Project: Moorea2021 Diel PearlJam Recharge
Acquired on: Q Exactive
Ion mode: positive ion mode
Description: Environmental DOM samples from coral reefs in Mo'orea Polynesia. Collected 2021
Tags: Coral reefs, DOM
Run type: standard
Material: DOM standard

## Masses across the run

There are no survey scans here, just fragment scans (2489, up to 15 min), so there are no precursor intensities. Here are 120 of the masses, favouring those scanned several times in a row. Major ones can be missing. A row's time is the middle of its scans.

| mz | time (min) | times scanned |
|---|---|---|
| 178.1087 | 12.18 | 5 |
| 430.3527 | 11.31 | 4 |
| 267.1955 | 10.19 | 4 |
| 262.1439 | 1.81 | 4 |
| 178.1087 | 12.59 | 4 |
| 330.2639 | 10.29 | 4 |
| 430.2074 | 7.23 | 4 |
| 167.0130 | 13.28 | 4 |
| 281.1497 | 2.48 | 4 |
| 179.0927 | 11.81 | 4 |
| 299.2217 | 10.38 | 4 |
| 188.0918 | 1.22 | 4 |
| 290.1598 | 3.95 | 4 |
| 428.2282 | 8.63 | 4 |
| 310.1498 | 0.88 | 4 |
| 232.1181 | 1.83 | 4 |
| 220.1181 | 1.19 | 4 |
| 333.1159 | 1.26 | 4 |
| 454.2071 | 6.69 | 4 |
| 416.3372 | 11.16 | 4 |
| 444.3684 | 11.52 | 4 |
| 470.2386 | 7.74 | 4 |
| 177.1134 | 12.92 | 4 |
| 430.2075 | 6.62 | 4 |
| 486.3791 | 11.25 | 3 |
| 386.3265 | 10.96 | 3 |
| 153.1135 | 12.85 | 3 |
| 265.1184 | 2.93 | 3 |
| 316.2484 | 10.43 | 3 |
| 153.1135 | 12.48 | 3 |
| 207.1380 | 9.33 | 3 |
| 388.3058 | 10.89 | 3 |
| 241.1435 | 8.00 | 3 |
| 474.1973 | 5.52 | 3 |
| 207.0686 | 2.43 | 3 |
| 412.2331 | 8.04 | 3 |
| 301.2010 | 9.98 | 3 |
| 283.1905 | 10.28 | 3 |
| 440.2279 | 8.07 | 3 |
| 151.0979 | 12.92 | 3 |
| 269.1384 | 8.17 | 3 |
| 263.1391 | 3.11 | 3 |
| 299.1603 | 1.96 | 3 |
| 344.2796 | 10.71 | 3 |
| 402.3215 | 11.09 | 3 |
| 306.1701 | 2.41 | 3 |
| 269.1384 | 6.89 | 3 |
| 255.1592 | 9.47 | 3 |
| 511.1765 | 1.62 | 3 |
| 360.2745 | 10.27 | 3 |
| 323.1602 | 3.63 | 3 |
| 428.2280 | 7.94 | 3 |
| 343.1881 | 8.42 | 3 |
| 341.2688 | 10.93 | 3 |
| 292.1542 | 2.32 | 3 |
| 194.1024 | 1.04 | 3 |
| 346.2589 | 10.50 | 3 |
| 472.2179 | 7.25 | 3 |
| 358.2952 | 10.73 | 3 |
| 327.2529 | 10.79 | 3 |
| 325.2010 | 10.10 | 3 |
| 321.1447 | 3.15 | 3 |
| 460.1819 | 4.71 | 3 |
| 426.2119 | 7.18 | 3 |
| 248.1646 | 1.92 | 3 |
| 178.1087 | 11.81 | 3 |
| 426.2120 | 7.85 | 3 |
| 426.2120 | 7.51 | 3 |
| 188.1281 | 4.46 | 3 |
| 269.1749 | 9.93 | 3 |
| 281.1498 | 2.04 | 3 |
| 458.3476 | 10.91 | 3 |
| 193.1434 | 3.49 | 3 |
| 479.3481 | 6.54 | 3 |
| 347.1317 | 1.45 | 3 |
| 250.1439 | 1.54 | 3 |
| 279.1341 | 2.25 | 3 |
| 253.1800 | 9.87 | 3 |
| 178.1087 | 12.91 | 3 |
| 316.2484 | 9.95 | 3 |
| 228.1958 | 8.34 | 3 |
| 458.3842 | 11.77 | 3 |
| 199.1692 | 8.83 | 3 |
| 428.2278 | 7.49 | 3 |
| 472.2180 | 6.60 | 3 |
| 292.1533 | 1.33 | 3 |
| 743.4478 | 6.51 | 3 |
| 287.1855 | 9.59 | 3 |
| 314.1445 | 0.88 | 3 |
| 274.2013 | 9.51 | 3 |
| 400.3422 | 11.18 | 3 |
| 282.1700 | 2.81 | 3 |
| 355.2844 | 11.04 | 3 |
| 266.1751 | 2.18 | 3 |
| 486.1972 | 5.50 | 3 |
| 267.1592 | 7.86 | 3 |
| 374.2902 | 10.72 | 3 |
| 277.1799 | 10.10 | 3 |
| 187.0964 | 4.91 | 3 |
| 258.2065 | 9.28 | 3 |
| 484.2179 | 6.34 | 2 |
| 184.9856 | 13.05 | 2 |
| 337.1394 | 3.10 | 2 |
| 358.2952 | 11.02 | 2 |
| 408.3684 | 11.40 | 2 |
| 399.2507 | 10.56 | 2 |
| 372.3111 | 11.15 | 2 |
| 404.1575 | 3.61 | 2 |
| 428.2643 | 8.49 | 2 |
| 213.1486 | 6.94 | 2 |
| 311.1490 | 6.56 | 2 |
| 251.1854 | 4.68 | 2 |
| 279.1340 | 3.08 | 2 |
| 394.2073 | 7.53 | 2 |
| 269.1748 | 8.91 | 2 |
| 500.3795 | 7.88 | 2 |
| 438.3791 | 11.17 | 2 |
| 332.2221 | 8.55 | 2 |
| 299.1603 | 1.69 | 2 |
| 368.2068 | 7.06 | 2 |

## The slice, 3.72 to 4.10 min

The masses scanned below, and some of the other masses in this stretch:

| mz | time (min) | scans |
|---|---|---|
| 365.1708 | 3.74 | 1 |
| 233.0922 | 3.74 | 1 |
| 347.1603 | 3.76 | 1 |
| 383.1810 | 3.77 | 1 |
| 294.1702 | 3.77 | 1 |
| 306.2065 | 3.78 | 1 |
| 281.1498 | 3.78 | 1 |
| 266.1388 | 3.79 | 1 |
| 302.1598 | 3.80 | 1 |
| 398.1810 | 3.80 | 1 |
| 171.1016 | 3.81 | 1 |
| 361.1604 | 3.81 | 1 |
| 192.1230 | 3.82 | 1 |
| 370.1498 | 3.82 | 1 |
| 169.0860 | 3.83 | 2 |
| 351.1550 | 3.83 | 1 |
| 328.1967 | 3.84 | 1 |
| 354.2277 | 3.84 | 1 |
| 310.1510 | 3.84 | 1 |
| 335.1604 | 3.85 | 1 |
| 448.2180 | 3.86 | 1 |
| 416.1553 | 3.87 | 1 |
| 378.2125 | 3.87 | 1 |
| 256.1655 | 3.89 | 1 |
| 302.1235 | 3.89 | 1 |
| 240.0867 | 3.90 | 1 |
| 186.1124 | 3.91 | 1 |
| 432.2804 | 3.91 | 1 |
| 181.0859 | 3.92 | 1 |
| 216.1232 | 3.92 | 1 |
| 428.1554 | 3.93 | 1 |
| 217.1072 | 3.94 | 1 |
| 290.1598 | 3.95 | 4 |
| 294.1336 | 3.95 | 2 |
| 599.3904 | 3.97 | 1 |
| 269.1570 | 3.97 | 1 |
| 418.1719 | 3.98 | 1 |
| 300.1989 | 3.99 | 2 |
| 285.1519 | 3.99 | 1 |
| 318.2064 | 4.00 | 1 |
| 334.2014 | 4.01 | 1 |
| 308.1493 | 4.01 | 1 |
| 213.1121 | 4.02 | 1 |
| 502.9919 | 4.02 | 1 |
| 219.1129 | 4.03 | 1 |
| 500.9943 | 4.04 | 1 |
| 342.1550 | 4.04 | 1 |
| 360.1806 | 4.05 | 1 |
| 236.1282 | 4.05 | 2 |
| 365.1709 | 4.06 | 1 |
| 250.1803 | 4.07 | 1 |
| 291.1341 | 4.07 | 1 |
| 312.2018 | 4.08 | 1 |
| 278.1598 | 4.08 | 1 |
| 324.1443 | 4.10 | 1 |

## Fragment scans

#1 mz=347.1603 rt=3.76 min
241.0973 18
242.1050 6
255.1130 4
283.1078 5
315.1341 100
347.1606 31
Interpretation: Assigned ions: 315.1341 C17H19N2O4+, 283.1078 C16H15N2O3+, 255.1130 C15H15N2O2+, 241.0973 C14H13N2O2+. Composition C18H23N2O5+; not identified further.

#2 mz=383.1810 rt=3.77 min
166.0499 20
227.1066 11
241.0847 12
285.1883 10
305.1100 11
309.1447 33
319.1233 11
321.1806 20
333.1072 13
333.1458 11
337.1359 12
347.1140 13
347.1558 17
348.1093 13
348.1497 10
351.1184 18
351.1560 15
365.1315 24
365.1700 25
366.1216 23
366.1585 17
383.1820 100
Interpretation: Mass differences fit H2O to 365.1700, CH4O to 351.1560.

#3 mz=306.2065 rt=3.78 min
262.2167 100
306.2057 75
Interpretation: Best ion formula, uncertain: C18H28NO3+.

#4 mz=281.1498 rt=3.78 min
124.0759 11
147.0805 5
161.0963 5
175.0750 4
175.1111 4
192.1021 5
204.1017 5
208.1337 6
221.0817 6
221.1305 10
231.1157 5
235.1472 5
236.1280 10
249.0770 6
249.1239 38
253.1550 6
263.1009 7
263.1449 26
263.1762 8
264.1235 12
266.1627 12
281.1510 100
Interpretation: Assigned ions: 264.1235 C14H18NO4+, 249.1239 C13H17N2O3+, 236.1280 C13H18NO3+, 124.0759 C7H10NO+. Best ion formula, uncertain: C14H21N2O4+.

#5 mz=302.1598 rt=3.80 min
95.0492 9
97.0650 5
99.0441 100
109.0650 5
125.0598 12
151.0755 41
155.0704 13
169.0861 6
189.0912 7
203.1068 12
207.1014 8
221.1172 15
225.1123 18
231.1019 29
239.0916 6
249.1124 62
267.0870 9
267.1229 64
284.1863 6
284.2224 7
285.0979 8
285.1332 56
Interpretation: Fragment formulas: 267.1229 C14H19O5+, 99.0441 C5H7O2+. Ion C14H24NO6+, likely [M+NH4]+ of C14H20O6; structure open.

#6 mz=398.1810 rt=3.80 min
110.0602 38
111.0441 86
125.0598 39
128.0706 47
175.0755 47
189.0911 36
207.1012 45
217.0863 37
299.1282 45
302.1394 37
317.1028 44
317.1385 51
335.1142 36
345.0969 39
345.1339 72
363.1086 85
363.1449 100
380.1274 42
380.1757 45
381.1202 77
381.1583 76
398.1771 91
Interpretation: Mass differences fit H2O + NH3 to 363.1449. Low-mass fragments fit 128.0706 C6H10NO2+, 125.0598 C7H9O2+, 111.0441 C6H7O2+, 110.0602 C6H8NO+.

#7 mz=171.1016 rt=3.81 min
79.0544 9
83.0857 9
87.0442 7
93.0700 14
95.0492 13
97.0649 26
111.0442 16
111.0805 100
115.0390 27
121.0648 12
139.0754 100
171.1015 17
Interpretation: Fragment formulas: 139.0754 C8H11O2+, 115.0390 C5H7O3+, 111.0805 C7H11O+, 97.0649 C6H9O+. Composition C9H15O3+; not identified further.

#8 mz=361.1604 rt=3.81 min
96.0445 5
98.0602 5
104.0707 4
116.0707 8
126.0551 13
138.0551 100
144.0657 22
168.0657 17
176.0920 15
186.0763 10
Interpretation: Assigned product ions: 176.0920 C7H14NO4+, 168.0657 C8H10NO3+, 144.0657 C6H10NO3+, 138.0551 C7H8NO2+. Best ion formula, uncertain: C15H25N2O8+.
Structure candidates, most likely first:
- COC(=O)C(C)NC(=O)C(C)OC1C(O)C2COC(O2)C1NC(C)=O as [M+H]+ (in silico) 0.09
- COC(=O)C(C)NC(=O)C(C)OC1C(O)C(CO)OC(O)C1NC(C)=O as [M+H-H2O]+ (in silico) 0.04
- other 0.87

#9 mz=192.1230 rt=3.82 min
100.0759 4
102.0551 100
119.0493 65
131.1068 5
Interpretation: Fragment formulas: 131.1068 C7H15O2+, 102.0551 C4H8NO2+, 100.0759 C5H10NO+. Best ion formula, uncertain: C8H18NO4+.

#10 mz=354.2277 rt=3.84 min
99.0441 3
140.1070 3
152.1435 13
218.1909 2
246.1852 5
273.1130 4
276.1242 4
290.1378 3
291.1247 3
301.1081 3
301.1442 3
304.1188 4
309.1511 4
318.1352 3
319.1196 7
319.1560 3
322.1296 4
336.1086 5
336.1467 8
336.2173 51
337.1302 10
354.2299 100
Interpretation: Tentative formulas, best first: C19H32NO5+, score 0.77. Top candidate: [M+H]+ of C19H31NO5. Under C19H32NO5+: fragments: 336.2173 C19H30NO4+, 246.1852 C16H24NO+, 152.1435 C10H18N+. Mass differences fit H2O to 336.2173.

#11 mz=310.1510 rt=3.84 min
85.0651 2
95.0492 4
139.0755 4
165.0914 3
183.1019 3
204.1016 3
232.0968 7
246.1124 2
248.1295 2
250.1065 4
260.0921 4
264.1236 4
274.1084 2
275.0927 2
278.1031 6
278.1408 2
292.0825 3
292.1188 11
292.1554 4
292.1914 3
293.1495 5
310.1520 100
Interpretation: Low-mass fragments fit 165.0914 C10H13O2+, 139.0755 C8H11O2+, 95.0492 C6H7O+, 85.0651 C5H9O+.

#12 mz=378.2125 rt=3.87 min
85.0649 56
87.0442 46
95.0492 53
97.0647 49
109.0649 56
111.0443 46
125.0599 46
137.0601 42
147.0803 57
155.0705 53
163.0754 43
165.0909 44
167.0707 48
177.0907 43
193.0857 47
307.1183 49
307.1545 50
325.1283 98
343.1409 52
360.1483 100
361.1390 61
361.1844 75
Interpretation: Best ion formula, uncertain: C17H32NO8+. This spectrum alone may not be enough to confirm it.

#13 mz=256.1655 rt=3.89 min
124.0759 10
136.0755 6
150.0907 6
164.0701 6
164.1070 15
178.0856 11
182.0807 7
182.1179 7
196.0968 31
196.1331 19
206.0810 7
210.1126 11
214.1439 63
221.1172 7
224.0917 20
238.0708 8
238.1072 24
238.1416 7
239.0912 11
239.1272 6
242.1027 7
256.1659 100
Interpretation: Assigned ions: 214.1439 C11H20NO3+, 196.1331 C11H18NO2+, 196.0968 C10H14NO3+, 164.1070 C10H14NO+. Best ion formula, uncertain: C12H22N3O3+.

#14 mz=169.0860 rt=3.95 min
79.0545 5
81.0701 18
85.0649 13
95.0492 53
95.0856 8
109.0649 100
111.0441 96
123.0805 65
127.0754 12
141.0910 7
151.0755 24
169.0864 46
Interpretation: Peaks explained: 123.0805 C8H11O+, 111.0441 C6H7O2+, 109.0649 C7H9O+, 95.0492 C6H7O+. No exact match. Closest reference: 3-hydroxy-4,6-nonadienoic acid, CCC=CC=CC(O)CC(=O)O ([M+H-H2O]+ 153.0910), shifted by +15.9949 (+O). Ion formula C9H13O3+. The scaffold is a hypothesis.

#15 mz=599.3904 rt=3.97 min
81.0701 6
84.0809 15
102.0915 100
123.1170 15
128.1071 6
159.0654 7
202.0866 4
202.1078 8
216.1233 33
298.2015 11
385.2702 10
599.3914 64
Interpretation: Tentative formulas, best first: C31H55N2O9+, score 0.65. Low-mass fragments fit 159.0654 C7H11O4+, 128.1071 C7H14NO+, 123.1170 C9H15+, 102.0915 C5H12NO+, 84.0809 C5H10N+. Commonly read as 84.0809 (lysine or pipecolate immonium), though other structures fit.

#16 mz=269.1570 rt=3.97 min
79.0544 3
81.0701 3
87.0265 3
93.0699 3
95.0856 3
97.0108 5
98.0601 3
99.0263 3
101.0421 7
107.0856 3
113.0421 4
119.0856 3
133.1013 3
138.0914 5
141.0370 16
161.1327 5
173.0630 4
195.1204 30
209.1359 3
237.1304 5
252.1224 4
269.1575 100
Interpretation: Assigned ions: 237.1304 C14H21OS+, 195.1204 C12H19S+, 161.1327 C12H17+, 141.0370 C7H9OS+, 101.0421 C5H9S+, 97.0108 C5H5S+. Best ion formula, uncertain: C15H25O2S+.

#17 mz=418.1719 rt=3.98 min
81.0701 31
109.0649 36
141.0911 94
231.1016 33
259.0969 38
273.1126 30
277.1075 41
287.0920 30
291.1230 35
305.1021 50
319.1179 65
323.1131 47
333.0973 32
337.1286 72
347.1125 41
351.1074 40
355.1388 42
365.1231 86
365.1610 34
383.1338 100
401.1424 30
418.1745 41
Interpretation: Fragments: 383.1338 C18H23O9+, 365.1231 C18H21O8+, 337.1286 C17H21O7+, 319.1179 C17H19O6+, 305.1021 C16H17O6+, 141.0911 C8H13O2+. Ion C18H28NO10+, likely [M+NH4]+ of C18H24O10; structure open.

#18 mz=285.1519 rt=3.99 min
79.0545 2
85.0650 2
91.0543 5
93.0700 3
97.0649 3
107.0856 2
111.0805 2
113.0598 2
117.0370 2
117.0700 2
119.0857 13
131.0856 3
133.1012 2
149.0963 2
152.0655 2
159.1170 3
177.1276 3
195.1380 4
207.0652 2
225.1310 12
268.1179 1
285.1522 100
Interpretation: Fragments: 225.1310 C13H21OS+, 195.1380 C12H19O2+, 177.1276 C12H17O+, 119.0857 C9H11+, 97.0649 C6H9O+, 91.0543 C7H7+. Best ion formula, uncertain: C15H25O3S+.

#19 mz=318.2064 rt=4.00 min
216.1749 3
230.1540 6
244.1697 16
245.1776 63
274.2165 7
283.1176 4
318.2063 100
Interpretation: Peaks explained: 274.2165 C18H28NO+, 244.1697 C16H22NO+, 230.1540 C15H20NO+, 216.1749 C15H22N+. Composition C19H28NO3+; not identified further.

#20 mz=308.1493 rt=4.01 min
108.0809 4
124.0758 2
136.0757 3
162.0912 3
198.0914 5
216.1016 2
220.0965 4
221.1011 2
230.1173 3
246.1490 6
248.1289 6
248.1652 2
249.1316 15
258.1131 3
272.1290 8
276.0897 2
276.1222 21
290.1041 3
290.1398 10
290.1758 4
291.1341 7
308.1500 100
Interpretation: Fragment formulas: 290.1398 C16H20NO4+, 272.1290 C16H18NO3+, 248.1289 C14H18NO3+. Ion C16H22NO5+, likely [M+H]+ of C16H21NO5; structure open.

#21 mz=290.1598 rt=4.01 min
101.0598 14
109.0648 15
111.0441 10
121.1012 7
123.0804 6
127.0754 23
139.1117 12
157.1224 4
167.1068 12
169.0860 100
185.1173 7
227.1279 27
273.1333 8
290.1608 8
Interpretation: Composition C13H24NO6+; not identified further.

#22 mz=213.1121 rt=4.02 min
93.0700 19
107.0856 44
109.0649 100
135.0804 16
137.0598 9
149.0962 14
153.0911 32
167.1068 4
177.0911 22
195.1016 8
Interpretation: Assigned product ions: 177.0911 C11H13O2+, 153.0911 C9H13O2+, 135.0804 C9H11O+, 109.0649 C7H9O+, 107.0856 C8H11+, 93.0700 C7H9+. Composition C11H17O4+; not identified further.

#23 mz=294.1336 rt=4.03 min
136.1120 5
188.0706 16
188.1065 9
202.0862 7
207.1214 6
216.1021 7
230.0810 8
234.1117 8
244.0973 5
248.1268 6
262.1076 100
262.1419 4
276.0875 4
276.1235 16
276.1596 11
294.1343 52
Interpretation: Assigned ions: 276.1235 C15H18NO4+, 262.1076 C14H16NO4+, 234.1117 C13H16NO3+, 230.0810 C13H12NO3+, 188.1065 C12H14NO+, 188.0706 C11H10NO2+. Ion C15H20NO5+, likely [M+H]+ of C15H19NO5; structure open.

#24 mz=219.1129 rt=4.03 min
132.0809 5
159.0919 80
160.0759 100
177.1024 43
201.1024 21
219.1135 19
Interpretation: Fragments: 160.0759 C10H10NO+, 159.0919 C10H11N2+. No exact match. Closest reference: C5:0 Serotonin, CCCCC(=O)NCCc1c[nH]c2ccc(O)cc12 ([M+H]+ 261.1598), shifted by -42.0470 (-C3H6). Formula C12H14N2O2, [M+H]+.

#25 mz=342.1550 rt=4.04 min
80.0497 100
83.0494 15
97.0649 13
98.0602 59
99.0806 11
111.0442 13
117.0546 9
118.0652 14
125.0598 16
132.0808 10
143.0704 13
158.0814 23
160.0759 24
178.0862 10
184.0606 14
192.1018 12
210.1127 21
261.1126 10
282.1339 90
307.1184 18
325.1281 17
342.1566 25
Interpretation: Assigned ions: 282.1339 C14H20NO5+, 160.0759 C10H10NO+, 98.0602 C5H8NO+, 80.0497 C5H6N+. Composition C16H24NO7+; not identified further.

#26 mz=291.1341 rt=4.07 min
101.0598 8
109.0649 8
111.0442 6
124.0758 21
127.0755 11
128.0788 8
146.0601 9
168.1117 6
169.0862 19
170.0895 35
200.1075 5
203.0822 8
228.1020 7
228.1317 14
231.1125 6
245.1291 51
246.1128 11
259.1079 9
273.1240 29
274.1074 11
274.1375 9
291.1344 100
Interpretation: Fragments: 273.1240 C15H17N2O3+, 245.1291 C14H17N2O2+. Composition C15H19N2O4+; not identified further.

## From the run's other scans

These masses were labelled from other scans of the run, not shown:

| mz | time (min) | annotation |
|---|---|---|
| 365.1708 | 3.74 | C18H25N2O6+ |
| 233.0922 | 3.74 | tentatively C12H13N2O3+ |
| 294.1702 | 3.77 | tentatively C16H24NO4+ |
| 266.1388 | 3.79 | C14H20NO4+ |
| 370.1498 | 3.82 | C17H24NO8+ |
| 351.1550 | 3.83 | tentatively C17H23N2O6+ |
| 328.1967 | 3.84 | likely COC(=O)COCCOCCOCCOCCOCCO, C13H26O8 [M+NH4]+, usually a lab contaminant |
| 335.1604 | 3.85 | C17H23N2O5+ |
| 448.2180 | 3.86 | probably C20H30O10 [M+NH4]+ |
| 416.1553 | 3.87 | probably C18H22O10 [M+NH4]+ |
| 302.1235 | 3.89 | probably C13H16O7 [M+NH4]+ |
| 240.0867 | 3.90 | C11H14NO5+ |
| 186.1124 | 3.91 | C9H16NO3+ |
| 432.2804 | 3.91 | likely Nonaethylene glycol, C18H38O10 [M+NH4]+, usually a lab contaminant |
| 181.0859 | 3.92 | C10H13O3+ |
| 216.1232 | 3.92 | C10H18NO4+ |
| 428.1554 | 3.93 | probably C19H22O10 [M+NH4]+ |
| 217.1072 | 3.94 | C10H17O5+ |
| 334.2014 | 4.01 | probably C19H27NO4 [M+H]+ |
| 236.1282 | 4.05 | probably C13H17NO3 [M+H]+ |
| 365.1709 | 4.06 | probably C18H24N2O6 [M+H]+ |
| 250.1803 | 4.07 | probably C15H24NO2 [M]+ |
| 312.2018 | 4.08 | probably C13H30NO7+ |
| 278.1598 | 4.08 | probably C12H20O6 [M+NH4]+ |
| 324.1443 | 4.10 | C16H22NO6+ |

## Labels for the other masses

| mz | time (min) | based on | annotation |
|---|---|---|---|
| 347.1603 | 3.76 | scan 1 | C18H23N2O5+ |
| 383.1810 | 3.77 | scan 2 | no label |
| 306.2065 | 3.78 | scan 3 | tentatively C18H28NO3+ |
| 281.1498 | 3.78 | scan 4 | tentatively C14H21N2O4+ |
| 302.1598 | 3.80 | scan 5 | probably C14H20O6 [M+NH4]+ |
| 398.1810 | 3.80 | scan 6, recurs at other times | no label (perhaps background, or a peak's tail) |
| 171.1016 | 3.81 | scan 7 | C9H15O3+ |
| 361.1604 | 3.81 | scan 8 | tentatively C15H25N2O8+ |
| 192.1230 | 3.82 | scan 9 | tentatively C8H18NO4+ |
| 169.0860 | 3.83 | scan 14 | C9H13O3+ |
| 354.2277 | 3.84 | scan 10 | no label |
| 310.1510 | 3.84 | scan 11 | no label |
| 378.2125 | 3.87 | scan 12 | tentatively C17H32NO8+ |
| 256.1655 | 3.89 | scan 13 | tentatively C12H22N3O3+ |
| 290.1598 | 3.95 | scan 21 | C13H24NO6+ |
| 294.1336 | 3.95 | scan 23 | probably C15H19NO5 [M+H]+ |
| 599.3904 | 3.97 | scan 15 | no label |
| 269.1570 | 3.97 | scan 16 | tentatively C15H25O2S+ |
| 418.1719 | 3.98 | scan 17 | probably C18H24O10 [M+NH4]+ |
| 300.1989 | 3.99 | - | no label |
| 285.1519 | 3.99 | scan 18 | tentatively C15H25O3S+ |
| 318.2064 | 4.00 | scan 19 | C19H28NO3+ |
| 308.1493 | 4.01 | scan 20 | probably C16H21NO5 [M+H]+ |
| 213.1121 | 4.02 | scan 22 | C11H17O4+ |
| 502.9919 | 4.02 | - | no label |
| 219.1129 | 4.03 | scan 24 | probably C12H14N2O2 [M+H]+ |
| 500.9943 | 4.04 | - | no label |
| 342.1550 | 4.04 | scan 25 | C16H24NO7+ |
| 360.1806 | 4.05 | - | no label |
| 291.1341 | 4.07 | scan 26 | C15H19N2O4+ |